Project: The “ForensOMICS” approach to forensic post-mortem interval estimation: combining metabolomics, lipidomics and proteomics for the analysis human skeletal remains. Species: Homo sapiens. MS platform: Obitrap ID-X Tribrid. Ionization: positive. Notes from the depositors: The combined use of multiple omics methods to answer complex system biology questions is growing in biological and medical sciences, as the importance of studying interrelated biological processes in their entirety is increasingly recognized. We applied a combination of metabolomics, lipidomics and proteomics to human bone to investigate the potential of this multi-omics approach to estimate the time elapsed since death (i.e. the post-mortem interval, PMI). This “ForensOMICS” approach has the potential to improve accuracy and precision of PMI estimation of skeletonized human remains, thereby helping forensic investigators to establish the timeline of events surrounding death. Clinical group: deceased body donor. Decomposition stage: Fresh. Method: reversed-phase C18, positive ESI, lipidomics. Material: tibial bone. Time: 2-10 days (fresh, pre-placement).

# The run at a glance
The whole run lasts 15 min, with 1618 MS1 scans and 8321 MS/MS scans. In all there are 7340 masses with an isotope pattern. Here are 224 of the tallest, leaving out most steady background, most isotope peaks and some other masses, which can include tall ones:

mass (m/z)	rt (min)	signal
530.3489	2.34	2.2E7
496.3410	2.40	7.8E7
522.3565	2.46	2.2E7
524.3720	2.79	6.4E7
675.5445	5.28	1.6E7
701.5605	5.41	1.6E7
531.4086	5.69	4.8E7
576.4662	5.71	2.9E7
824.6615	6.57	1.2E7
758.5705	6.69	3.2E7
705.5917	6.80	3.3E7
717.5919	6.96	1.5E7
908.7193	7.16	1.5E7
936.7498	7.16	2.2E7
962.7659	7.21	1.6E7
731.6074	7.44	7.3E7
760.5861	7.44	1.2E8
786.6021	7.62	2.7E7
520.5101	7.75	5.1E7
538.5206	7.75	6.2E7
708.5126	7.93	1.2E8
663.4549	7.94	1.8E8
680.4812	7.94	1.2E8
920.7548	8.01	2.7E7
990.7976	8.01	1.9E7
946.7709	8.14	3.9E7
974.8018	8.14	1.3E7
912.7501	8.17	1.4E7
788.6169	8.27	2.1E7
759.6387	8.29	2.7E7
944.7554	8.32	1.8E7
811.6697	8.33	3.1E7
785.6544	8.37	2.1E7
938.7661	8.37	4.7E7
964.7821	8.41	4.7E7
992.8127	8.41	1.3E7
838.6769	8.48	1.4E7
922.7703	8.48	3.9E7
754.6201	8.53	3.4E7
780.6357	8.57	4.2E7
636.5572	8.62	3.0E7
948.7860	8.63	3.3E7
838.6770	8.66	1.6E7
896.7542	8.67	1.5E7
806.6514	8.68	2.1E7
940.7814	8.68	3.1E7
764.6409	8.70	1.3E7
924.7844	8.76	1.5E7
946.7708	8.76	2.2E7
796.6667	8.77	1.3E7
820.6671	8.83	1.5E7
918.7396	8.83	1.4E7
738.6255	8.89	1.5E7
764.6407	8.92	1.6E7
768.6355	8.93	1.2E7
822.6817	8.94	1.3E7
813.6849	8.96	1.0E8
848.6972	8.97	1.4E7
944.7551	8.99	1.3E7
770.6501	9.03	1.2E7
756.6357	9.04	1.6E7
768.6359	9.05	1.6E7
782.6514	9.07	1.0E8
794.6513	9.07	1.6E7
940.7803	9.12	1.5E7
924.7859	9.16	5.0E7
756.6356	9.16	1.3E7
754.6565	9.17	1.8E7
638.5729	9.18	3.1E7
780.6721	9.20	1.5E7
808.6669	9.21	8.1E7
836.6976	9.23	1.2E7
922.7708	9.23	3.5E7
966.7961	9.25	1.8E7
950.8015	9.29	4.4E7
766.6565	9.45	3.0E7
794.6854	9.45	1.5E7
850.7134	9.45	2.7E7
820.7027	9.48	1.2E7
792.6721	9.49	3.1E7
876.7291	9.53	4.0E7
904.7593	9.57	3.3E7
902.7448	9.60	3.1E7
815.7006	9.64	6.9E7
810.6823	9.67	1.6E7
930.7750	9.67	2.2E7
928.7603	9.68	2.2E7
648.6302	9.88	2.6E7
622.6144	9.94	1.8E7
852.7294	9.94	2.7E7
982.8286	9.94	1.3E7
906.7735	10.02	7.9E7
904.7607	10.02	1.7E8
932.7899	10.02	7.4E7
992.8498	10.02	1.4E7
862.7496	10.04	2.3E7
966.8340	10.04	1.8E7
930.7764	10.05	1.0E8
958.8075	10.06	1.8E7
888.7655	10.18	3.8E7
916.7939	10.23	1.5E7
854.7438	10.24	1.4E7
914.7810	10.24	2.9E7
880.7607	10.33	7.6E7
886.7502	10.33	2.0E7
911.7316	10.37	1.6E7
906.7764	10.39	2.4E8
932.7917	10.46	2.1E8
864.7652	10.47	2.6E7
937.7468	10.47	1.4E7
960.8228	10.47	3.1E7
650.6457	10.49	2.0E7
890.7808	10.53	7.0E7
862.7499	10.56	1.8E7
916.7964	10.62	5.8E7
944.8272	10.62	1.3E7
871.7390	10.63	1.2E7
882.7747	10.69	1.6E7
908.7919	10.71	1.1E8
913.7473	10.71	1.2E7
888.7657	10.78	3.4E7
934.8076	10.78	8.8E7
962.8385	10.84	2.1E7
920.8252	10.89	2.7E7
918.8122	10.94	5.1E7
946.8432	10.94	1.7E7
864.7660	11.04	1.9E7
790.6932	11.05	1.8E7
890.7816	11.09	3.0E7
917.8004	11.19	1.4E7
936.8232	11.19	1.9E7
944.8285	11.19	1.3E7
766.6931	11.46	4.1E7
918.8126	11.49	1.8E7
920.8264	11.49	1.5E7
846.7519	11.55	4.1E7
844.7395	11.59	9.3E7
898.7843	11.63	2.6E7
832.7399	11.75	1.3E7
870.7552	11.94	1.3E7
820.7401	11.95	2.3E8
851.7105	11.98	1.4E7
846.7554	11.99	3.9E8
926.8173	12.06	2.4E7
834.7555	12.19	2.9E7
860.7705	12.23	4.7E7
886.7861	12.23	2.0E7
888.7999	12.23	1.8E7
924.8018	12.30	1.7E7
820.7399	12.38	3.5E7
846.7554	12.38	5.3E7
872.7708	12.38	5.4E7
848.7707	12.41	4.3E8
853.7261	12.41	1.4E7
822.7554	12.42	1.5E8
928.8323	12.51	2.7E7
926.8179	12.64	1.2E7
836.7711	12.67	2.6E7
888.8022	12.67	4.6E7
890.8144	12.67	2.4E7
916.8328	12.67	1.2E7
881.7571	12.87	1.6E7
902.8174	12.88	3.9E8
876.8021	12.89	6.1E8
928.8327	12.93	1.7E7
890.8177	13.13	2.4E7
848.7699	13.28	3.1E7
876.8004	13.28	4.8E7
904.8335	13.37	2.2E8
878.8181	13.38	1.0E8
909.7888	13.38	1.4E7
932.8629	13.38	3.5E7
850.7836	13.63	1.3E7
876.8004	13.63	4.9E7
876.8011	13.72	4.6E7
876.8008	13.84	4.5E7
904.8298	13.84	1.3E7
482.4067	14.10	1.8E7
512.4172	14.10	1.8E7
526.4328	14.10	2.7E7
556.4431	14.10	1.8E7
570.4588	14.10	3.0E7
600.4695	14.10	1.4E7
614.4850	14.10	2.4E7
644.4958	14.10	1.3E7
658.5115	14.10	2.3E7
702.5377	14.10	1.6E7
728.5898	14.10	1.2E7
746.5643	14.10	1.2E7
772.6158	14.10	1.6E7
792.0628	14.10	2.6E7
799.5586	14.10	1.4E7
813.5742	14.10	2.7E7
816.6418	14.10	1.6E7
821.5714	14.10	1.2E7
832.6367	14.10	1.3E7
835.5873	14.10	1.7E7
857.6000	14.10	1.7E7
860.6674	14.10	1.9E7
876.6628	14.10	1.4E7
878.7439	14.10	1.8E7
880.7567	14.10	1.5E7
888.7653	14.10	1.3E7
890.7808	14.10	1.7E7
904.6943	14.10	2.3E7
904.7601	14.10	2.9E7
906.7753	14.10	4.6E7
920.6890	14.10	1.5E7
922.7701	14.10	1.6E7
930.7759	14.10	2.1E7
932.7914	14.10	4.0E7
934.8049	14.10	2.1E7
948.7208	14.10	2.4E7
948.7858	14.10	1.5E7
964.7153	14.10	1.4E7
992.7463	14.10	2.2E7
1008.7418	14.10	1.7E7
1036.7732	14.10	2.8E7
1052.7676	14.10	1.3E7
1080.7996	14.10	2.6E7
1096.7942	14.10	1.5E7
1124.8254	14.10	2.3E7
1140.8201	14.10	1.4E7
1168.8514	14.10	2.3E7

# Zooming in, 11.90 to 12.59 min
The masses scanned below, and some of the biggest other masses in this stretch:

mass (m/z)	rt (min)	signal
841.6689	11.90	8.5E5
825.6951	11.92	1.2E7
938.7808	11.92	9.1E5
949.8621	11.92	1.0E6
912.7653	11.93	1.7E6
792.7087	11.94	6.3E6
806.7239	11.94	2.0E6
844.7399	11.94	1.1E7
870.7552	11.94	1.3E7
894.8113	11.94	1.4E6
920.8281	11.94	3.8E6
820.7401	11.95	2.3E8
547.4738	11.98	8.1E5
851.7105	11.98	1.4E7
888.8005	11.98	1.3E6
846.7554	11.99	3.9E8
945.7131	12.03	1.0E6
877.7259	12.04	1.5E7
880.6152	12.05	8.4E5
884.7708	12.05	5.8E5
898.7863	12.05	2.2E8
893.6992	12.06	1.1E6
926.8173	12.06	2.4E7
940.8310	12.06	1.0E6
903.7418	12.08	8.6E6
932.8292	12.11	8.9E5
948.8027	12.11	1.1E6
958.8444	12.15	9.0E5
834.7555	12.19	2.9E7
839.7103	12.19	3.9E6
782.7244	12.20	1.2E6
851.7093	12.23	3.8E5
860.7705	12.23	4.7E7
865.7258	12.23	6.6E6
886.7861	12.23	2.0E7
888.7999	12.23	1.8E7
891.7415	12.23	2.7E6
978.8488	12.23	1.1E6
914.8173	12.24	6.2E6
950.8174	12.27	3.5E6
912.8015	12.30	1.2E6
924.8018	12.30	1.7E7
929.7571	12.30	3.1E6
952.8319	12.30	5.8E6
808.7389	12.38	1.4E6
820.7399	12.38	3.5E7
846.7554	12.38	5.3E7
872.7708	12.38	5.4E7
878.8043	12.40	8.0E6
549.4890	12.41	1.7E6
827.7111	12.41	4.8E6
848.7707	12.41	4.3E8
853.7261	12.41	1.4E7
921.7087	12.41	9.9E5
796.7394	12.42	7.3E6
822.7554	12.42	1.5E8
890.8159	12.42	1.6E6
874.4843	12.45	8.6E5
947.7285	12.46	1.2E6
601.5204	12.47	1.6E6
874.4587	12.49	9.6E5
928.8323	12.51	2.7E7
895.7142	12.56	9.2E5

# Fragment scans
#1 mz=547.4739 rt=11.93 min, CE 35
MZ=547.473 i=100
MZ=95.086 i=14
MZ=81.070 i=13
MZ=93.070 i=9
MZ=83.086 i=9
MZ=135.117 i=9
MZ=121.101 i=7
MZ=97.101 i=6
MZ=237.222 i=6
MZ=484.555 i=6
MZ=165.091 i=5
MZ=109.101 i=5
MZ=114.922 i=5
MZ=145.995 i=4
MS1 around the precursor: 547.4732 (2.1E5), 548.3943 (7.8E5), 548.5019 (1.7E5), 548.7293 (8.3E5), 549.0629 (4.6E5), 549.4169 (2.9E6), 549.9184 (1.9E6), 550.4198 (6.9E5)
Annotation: Best ion formula, uncertain: C35H63O4+.
Fragment ions: 81.070 C6H9+; 83.086 C6H11+; 93.070 C7H9+; 95.086 C7H11+; 97.101 C7H13+; 109.101 C8H13+; 165.091 C10H13O2+; 237.222 C16H29O+; 547.473 precursor

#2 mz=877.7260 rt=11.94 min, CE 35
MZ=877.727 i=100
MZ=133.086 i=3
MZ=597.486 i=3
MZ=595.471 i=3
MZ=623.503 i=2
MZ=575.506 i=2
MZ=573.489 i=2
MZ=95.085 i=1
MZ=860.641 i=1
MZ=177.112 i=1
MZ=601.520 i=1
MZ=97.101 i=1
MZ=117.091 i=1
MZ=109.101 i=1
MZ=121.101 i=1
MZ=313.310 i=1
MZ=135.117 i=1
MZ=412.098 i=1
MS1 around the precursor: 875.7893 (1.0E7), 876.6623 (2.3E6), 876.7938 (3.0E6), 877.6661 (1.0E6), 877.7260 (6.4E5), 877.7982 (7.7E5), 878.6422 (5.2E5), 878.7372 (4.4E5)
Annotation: Ion C55H98NaO6+, likely [M+Na]+ of C55H98O6; structure open. A better scan would help confirm this. Confidence 0.92. The spectrum may be mixed.
Fragment ions: 95.085 C7H11+; 97.101 C7H13+; 109.101 C8H13+; 117.091 C6H13O2+; 313.310 C20H41O2+; 573.489 C37H65O4+; 601.520 C39H69O4+; 877.727 precursor

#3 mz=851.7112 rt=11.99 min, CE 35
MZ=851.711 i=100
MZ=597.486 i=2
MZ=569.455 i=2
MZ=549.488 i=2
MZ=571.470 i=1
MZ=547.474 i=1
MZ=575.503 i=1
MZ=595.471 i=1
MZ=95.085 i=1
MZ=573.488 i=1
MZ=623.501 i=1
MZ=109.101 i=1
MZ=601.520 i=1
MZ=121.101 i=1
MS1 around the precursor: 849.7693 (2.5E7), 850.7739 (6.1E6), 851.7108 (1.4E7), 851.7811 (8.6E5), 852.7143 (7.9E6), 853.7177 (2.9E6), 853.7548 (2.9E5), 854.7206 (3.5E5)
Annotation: Ion C53H96NaO6+, likely [M+Na]+ of C53H96O6; structure open. Confidence 0.95.
Fragment ions: 95.085 C7H11+; 109.101 C8H13+; 547.474 C35H63O4+; 549.488 C35H65O4+; 573.488 C37H65O4+; 595.471 C37H64NaO4+; 601.520 C39H69O4+; 623.501 C39H68NaO4+; 851.711 precursor

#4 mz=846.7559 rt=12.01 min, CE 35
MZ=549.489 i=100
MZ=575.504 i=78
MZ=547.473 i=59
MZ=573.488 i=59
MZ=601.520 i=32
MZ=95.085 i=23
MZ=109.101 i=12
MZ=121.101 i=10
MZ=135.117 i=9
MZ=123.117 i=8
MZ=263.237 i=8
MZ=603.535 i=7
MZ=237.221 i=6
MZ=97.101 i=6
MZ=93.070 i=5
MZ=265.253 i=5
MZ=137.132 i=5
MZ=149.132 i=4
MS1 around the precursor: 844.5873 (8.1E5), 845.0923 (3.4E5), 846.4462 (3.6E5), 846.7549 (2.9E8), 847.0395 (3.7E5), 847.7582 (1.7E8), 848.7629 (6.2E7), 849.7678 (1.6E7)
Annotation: Appears at about the same time as scan 3, and the two masses fit one molecule, C53H96O6, as [M+Na]+ there and [M+NH4]+ here. Lipid: TG 50:3 (C53H96O6, [M+NH4]+).
Fragment ions: 93.070 C7H9+; 95.085 C7H11+; 97.101 C7H13+; 109.101 C8H13+; 123.117 C9H15+; 137.132 C10H17+; 149.132 C11H17+; 237.221 C16H29O+; 263.237 C18H31O+; 265.253 C18H33O+; 547.473 C35H63O4+; 549.489 C35H65O4+; 573.488 C37H65O4+; 575.504 C37H67O4+; 601.520 C39H69O4+; 603.535 C39H71O4+

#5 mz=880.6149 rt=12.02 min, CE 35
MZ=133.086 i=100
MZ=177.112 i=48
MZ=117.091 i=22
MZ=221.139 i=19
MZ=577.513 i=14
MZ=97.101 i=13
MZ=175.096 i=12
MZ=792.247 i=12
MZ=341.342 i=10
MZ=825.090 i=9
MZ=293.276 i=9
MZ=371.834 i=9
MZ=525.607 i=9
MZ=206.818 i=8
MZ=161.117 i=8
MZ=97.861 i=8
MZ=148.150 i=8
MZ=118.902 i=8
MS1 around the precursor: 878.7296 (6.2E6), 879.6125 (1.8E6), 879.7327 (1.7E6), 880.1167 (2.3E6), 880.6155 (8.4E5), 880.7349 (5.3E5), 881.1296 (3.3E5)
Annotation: Fragments with one fitting formula: 161.117 C8H17O3+, 117.091 C6H13O2+, 97.101 C7H13+. The spectrum may be mixed.

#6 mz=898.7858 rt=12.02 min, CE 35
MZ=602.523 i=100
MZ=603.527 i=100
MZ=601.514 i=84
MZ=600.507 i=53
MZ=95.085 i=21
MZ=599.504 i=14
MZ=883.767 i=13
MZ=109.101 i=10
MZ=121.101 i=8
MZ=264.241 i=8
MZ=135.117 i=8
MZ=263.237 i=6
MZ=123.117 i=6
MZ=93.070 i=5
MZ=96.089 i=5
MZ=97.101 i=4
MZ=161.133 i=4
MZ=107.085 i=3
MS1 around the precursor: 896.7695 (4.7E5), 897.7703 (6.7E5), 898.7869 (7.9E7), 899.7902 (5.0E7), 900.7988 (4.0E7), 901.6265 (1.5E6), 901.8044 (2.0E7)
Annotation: The ion is C57H104NO6+.

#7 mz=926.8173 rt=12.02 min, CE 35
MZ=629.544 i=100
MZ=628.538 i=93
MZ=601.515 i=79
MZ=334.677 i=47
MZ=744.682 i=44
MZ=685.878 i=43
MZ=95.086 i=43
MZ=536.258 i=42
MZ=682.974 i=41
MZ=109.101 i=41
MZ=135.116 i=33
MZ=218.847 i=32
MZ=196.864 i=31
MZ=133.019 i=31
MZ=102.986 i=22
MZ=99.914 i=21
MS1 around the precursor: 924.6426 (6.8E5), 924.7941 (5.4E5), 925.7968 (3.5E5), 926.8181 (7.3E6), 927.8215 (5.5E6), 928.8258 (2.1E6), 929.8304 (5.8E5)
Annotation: The ion is C59H108NO6+.

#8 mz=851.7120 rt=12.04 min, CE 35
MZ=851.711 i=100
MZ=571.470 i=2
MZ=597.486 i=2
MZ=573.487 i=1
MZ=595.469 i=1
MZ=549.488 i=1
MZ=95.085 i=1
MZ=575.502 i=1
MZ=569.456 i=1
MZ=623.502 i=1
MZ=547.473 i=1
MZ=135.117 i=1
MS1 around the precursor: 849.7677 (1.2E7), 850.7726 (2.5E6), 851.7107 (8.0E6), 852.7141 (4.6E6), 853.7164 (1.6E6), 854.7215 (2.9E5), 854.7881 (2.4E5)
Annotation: Appears at about the same time as scan 4, and together they fit one molecule, C53H96O6, as [M+NH4]+ there and [M+Na]+ here. The ion is then C53H96NaO6+.
Fragment ions: 95.085 C7H11+; 547.473 C35H63O4+; 549.488 C35H65O4+; 595.469 C37H64NaO4+; 623.502 C39H68NaO4+; 851.711 precursor

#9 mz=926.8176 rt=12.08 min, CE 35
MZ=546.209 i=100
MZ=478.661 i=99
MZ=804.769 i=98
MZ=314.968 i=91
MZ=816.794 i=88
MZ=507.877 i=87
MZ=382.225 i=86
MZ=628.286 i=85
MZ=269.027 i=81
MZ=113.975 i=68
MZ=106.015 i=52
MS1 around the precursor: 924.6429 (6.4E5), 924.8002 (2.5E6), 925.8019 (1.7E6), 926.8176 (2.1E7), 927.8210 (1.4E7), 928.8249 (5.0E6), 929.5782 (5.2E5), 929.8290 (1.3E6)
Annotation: Best ion formula, uncertain: C59H108NO6+. Some main peaks are unassigned, so the spectrum may be mixed.

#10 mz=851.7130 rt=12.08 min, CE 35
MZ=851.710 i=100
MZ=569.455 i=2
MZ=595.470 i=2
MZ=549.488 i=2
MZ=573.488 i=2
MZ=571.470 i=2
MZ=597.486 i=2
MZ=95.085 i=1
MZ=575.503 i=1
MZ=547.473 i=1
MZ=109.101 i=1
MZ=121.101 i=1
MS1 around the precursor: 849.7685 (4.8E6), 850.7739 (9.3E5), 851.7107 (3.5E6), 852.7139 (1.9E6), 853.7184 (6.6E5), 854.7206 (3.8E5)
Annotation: Appears at about the same time as scan 4, and together they fit one molecule, C53H96O6, as [M+NH4]+ there and [M+Na]+ here. So this ion is probably C53H96NaO6+.
Fragment ions: 95.085 C7H11+; 109.101 C8H13+; 547.473 C35H63O4+; 549.488 C35H65O4+; 573.488 C37H65O4+; 575.503 C37H67O4+; 595.470 C37H64NaO4+; 851.710 precursor

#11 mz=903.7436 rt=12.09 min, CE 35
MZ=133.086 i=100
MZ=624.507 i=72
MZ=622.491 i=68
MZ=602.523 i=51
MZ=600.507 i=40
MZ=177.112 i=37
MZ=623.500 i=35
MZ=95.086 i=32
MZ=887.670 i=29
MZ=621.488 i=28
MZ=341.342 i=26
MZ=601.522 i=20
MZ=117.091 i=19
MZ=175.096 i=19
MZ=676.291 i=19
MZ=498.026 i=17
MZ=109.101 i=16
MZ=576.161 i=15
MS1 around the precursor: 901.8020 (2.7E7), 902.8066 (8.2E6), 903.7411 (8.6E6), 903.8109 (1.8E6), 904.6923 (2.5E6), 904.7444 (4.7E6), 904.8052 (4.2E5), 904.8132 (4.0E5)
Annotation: Ion C57H100NaO6+, likely [M+Na]+ of C57H100O6; structure open. Confidence 0.77.
Fragment ions: 95.086 C7H11+; 109.101 C8H13+; 117.091 C6H13O2+; 175.096 C8H15O4+; 341.342 C22H45O2+; 621.488 C41H65O4+; 622.491 C39H67NaO4+•; 624.507 C39H69NaO4+•

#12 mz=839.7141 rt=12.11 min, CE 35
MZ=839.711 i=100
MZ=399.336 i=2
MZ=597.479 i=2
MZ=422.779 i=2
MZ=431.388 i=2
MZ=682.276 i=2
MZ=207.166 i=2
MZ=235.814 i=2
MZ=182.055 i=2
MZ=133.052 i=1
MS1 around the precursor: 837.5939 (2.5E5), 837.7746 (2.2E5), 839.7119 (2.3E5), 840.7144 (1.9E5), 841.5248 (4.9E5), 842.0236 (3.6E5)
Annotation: The ion is C52H96NaO6+. A better scan would help confirm this.

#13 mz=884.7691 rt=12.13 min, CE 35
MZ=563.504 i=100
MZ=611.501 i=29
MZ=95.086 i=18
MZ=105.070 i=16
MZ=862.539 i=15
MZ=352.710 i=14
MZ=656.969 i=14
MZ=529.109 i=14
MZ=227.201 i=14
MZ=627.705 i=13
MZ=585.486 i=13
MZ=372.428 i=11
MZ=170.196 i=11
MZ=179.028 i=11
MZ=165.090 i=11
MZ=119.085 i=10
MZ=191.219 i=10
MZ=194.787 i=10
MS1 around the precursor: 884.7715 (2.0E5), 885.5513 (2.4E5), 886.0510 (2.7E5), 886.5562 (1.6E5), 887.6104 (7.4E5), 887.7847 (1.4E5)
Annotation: Best ion formula, uncertain: C56H102NO6+.
Fragment ions: 95.086 C7H11+; 105.070 C8H9+; 119.085 C9H11+; 165.090 C10H13O2+; 227.201 C14H27O2+; 563.504 C36H67O4+; 585.486 C38H65O4+; 611.501 C40H67O4+

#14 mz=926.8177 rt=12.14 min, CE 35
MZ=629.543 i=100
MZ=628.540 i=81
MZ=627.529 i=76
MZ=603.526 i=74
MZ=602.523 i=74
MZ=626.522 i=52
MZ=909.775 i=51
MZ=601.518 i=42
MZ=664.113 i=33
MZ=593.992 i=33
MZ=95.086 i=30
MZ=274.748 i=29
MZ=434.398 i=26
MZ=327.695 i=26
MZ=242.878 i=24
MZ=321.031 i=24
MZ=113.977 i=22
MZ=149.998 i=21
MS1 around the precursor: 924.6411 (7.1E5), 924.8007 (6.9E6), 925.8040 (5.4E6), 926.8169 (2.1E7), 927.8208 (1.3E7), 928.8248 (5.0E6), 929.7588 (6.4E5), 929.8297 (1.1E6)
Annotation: The ion is C59H108NO6+.

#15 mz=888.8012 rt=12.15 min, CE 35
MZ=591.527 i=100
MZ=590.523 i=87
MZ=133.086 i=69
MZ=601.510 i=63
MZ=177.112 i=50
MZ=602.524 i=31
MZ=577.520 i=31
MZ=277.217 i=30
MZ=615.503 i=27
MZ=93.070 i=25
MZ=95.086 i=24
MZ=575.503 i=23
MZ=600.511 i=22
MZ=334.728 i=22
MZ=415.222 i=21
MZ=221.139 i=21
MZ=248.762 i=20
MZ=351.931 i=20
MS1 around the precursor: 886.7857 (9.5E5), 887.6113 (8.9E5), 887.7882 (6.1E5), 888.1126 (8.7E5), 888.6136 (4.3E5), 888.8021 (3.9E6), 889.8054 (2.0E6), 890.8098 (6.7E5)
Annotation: Best ion formula, uncertain: C56H106NO6+.

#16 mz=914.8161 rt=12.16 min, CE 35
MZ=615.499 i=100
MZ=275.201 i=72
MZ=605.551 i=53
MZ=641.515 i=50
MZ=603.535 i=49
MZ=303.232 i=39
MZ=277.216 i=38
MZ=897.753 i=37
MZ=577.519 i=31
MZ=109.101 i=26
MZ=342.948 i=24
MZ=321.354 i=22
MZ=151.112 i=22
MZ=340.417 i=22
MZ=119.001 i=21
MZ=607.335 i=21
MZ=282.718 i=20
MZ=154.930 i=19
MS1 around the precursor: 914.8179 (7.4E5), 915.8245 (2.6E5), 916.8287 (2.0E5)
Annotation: Best ion formula, uncertain: C58H108NO6+. Confidence 0.73.
Fragment ions: 109.101 C8H13+; 151.112 C10H15O+; 275.201 C18H27O2+; 277.216 C18H29O2+; 303.232 C20H31O2+; 577.519 C37H69O4+; 603.535 C39H71O4+; 605.551 C39H73O4+; 615.499 C39H67O5+

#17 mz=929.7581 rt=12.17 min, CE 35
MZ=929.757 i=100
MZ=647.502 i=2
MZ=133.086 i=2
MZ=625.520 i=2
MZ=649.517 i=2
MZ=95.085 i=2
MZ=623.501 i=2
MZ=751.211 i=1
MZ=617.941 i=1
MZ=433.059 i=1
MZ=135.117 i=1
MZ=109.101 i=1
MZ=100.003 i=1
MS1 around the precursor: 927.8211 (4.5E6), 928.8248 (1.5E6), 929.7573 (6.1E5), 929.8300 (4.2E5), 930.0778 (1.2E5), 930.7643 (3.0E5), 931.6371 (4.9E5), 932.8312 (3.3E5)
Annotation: Ion C59H102NaO6+, likely [M+Na]+ of C59H102O6; structure open. Confidence 0.73.
Fragment ions: 95.085 C7H11+; 109.101 C8H13+; 625.520 C41H69O4+; 929.757 precursor

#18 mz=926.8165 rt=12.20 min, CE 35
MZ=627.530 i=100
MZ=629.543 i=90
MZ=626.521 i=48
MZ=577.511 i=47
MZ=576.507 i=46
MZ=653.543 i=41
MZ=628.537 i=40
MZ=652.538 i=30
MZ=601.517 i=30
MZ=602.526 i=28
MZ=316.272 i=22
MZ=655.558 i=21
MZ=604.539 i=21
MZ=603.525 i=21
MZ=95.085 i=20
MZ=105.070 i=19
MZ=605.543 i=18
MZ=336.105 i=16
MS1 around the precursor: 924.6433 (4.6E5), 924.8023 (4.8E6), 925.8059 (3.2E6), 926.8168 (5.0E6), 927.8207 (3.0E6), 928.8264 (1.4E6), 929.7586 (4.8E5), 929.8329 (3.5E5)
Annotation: The ion is C59H108NO6+.

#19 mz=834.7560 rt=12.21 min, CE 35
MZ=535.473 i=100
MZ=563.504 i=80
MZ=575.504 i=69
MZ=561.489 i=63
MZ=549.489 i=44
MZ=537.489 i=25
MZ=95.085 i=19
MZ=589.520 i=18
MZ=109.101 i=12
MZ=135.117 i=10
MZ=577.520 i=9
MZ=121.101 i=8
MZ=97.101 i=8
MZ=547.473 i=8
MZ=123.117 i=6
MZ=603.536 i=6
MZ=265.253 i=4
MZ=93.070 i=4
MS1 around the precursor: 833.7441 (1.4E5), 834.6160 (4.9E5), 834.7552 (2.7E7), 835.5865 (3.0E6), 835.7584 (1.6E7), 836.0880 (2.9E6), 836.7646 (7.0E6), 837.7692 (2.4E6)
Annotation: Lipid: TG 49:2 (C52H96O6, [M+NH4]+).
Fragment ions: 93.070 C7H9+; 95.085 C7H11+; 97.101 C7H13+; 109.101 C8H13+; 123.117 C9H15+; 265.253 C18H33O+; 535.473 C34H63O4+; 537.489 C34H65O4+; 547.473 C35H63O4+; 549.489 C35H65O4+; 561.489 C36H65O4+; 563.504 C36H67O4+; 575.504 C37H67O4+; 577.520 C37H69O4+; 589.520 C38H69O4+; 603.536 C39H71O4+

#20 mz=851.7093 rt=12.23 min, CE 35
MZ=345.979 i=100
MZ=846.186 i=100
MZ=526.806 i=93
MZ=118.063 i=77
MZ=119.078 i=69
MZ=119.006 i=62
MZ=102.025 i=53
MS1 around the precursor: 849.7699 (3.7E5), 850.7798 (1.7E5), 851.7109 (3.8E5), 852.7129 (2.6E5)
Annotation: Best ion formula, uncertain: C55H95O6+. A better scan would help confirm this. Some main peaks are unassigned, so the spectrum may be mixed.

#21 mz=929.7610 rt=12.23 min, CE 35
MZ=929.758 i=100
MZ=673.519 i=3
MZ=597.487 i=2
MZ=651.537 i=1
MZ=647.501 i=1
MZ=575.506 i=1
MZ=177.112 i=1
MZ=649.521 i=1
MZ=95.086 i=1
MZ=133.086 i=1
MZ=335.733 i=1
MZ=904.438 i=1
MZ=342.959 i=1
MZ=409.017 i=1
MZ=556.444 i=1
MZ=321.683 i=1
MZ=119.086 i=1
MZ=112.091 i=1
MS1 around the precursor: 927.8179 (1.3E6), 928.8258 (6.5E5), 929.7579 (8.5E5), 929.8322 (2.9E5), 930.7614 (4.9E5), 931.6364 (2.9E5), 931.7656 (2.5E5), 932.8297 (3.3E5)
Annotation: Best ion formula, uncertain: C59H102NaO6+.
Fragment ions: 95.086 C7H11+; 119.086 C9H11+; 556.444 C34H61NaO4+•; 649.521 C43H69O4+; 651.537 C43H71O4+; 673.519 C43H70NaO4+; 929.758 precursor

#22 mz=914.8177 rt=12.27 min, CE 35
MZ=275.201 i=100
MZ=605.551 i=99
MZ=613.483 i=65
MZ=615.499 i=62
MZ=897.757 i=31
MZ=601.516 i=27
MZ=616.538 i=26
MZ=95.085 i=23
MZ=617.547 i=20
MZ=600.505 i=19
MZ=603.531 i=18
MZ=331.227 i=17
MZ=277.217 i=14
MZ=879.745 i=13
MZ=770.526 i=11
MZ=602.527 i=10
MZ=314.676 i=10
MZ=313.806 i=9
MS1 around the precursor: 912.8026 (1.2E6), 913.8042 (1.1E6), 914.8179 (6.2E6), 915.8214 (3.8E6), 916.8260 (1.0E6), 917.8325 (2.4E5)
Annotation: Best ion formula, uncertain: C58H108NO6+. Confidence 0.67.
Fragment ions: 95.085 C7H11+; 275.201 C18H27O2+; 277.217 C18H29O2+; 331.227 C21H31O3+; 602.527 C39H70O4+•; 605.551 C39H73O4+; 615.499 C39H67O5+

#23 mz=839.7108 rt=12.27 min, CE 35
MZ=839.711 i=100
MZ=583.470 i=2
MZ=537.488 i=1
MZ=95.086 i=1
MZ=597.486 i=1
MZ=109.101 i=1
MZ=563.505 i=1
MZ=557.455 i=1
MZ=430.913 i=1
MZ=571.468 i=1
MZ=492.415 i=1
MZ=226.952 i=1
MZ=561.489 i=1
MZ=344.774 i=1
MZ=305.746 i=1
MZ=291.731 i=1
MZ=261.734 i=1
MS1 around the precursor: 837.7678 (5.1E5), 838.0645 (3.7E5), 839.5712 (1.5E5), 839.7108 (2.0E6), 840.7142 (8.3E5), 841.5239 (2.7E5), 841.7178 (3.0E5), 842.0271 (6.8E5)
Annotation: Elutes with scan 19, and together they fit one molecule, C52H96O6, as [M+NH4]+ there and [M+Na]+ here. So this ion is probably C52H96NaO6+.
Fragment ions: 95.086 C7H11+; 109.101 C8H13+; 537.488 C34H65O4+; 561.489 C36H65O4+; 563.505 C36H67O4+; 571.468 C35H64NaO4+; 583.470 C36H64NaO4+; 597.486 C37H66NaO4+; 839.711 precursor

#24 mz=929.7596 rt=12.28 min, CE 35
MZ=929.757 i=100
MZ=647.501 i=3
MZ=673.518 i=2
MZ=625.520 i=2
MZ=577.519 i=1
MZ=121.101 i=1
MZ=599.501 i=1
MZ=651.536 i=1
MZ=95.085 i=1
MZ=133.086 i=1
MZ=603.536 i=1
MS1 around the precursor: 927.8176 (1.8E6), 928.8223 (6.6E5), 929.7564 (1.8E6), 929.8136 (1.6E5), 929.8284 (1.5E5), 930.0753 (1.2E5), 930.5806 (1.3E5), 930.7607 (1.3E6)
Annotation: Best ion formula, uncertain: C59H102NaO6+.
Fragment ions: 95.085 C7H11+; 603.536 C39H71O4+; 625.520 C41H69O4+; 651.536 C43H71O4+; 673.518 C43H70NaO4+; 929.757 precursor

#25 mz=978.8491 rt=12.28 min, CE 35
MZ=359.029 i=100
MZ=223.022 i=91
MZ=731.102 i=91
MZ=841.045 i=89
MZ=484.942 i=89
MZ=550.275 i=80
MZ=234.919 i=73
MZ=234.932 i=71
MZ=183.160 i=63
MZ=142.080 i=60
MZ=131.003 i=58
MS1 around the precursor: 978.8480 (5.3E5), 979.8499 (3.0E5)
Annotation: Best ion formula, uncertain: C63H112NO6+. Some main peaks are unassigned, so the spectrum may be mixed.

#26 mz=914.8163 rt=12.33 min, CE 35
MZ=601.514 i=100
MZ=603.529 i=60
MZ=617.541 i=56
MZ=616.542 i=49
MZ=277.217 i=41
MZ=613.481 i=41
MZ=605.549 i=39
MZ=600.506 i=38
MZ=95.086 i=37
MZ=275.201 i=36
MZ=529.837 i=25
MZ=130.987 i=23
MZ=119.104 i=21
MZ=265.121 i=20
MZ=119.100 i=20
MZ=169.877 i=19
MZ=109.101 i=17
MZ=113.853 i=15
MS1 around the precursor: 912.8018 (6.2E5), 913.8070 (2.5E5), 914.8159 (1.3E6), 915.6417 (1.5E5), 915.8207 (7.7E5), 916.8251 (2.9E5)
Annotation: The ion is C58H108NO6+.

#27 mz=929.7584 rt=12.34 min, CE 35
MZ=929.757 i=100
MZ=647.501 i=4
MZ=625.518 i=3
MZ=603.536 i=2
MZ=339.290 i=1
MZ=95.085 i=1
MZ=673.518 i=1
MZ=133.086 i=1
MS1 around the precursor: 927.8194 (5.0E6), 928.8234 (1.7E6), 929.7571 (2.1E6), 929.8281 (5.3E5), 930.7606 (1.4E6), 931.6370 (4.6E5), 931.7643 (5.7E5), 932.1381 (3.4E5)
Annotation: Best ion formula, uncertain: C59H102NaO6+.
Fragment ions: 95.085 C7H11+; 339.290 C21H39O3+; 603.536 C39H71O4+; 673.518 C43H70NaO4+; 929.757 precursor

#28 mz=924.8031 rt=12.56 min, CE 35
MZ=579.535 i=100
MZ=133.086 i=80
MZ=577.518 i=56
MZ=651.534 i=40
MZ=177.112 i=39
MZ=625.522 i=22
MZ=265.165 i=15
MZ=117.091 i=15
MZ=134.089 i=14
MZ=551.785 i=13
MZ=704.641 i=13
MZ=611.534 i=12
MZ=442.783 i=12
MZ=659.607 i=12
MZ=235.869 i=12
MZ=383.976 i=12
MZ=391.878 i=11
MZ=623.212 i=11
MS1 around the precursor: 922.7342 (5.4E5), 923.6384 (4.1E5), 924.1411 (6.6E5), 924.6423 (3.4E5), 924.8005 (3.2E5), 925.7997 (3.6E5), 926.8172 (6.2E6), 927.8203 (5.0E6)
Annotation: Ion C59H106NO6+, likely [M+NH4]+ of C59H102O6; structure open. Confidence 0.95. Likely class: Glycerolipids.
Fragment ions: 117.091 C6H13O2+; 265.165 C12H25O6+; 577.518 C37H69O4+; 579.535 C37H71O4+; 651.534 C43H71O4+

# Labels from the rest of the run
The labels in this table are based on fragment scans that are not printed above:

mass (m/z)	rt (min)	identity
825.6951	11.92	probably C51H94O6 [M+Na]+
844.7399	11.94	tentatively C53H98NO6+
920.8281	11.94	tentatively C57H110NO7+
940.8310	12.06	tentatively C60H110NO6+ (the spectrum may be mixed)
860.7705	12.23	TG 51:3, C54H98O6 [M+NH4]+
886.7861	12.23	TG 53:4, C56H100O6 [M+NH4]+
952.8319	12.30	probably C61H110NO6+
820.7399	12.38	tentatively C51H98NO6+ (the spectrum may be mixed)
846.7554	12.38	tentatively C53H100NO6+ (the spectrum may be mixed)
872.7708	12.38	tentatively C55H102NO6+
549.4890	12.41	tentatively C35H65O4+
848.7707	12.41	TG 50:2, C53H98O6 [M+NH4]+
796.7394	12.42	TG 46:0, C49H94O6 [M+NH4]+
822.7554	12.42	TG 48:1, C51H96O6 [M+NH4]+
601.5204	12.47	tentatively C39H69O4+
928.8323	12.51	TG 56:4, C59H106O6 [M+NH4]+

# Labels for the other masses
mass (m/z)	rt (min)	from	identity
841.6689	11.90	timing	probably [M+K]+ of the molecule that gives 825.6951 (C51H94O6)
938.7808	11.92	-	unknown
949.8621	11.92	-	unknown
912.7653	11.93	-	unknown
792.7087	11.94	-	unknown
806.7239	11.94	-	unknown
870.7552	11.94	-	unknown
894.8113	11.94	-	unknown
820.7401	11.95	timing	probably [M+NH4]+ of the molecule that gives 825.6951 (C51H94O6)
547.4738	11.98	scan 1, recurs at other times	tentatively C35H63O4+ (perhaps background, or a peak's tail)
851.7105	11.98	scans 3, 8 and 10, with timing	probably [M+Na]+ of the molecule that gives 846.7554 (TG 50:3)
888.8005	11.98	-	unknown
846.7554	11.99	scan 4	TG 50:3, C53H96O6 [M+NH4]+
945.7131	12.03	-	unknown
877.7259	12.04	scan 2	probably C55H98O6 [M+Na]+ (the spectrum may be mixed)
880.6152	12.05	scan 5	unknown
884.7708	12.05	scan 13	tentatively C56H102NO6+
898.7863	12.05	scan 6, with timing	probably [M+NH4]+ of the molecule that gives 903.7418 (C57H100O6)
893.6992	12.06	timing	probably [M+K]+ of the molecule that gives 877.7259 (C55H98O6)
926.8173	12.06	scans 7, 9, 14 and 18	probably C59H108NO6+
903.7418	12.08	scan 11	probably C57H100O6 [M+Na]+
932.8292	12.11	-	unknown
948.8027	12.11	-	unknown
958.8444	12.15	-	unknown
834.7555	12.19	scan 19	TG 49:2, C52H96O6 [M+NH4]+
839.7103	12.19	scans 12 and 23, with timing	probably [M+Na]+ of the molecule that gives 834.7555 (TG 49:2)
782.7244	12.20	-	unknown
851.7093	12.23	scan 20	tentatively C55H95O6+ (the spectrum may be mixed)
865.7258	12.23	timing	probably [M+Na]+ of the molecule that gives 860.7705 (TG 51:3)
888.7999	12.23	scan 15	tentatively C56H106NO6+
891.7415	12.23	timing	probably [M+Na]+ of the molecule that gives 886.7861 (TG 53:4)
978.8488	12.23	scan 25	tentatively C63H112NO6+ (the spectrum may be mixed)
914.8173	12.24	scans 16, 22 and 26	tentatively C58H108NO6+
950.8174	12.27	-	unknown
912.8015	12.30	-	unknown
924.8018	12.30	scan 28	probably C59H102O6 [M+NH4]+
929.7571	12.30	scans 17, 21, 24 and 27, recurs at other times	probably C59H102O6 [M+Na]+ (perhaps background, or a peak's tail)
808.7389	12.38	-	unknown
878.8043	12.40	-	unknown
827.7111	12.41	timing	probably [M+Na]+ of the molecule that gives 822.7554 (TG 48:1)
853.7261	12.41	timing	probably [M+Na]+ of the molecule that gives 848.7707 (TG 50:2)
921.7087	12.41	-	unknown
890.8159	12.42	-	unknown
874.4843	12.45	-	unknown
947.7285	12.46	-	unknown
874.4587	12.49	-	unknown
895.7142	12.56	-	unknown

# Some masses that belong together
- At 11.92 min, 3 masses probably come from one molecule, C51H94O6: 825.6951 [M+Na]+, 820.7401 [M+NH4]+ and 841.6689 [M+K]+.
- At 11.99 min, 2 masses probably come from one molecule, TG 50:3 (C53H96O6): 846.7554 [M+NH4]+ and 851.7105 [M+Na]+.
- At 12.04 min, 2 masses probably come from one molecule, C55H98O6: 877.7259 [M+Na]+ and 893.6992 [M+K]+.
- At 12.08 min, 2 masses probably come from one molecule, C57H100O6: 903.7418 [M+Na]+ and 898.7863 [M+NH4]+.
- At 12.19 min, 2 masses probably come from one molecule, TG 49:2 (C52H96O6): 834.7555 [M+NH4]+ and 839.7103 [M+Na]+.
- At 12.23 min, 2 masses probably come from one molecule, TG 51:3 (C54H98O6): 860.7705 [M+NH4]+ and 865.7258 [M+Na]+.
- At 12.23 min, 2 masses probably come from one molecule, TG 53:4 (C56H100O6): 886.7861 [M+NH4]+ and 891.7415 [M+Na]+.
- At 12.41 min, 2 masses probably come from one molecule, TG 50:2 (C53H98O6): 848.7707 [M+NH4]+ and 853.7261 [M+Na]+.
- At 12.42 min, 2 masses probably come from one molecule, TG 48:1 (C51H96O6): 822.7554 [M+NH4]+ and 827.7111 [M+Na]+.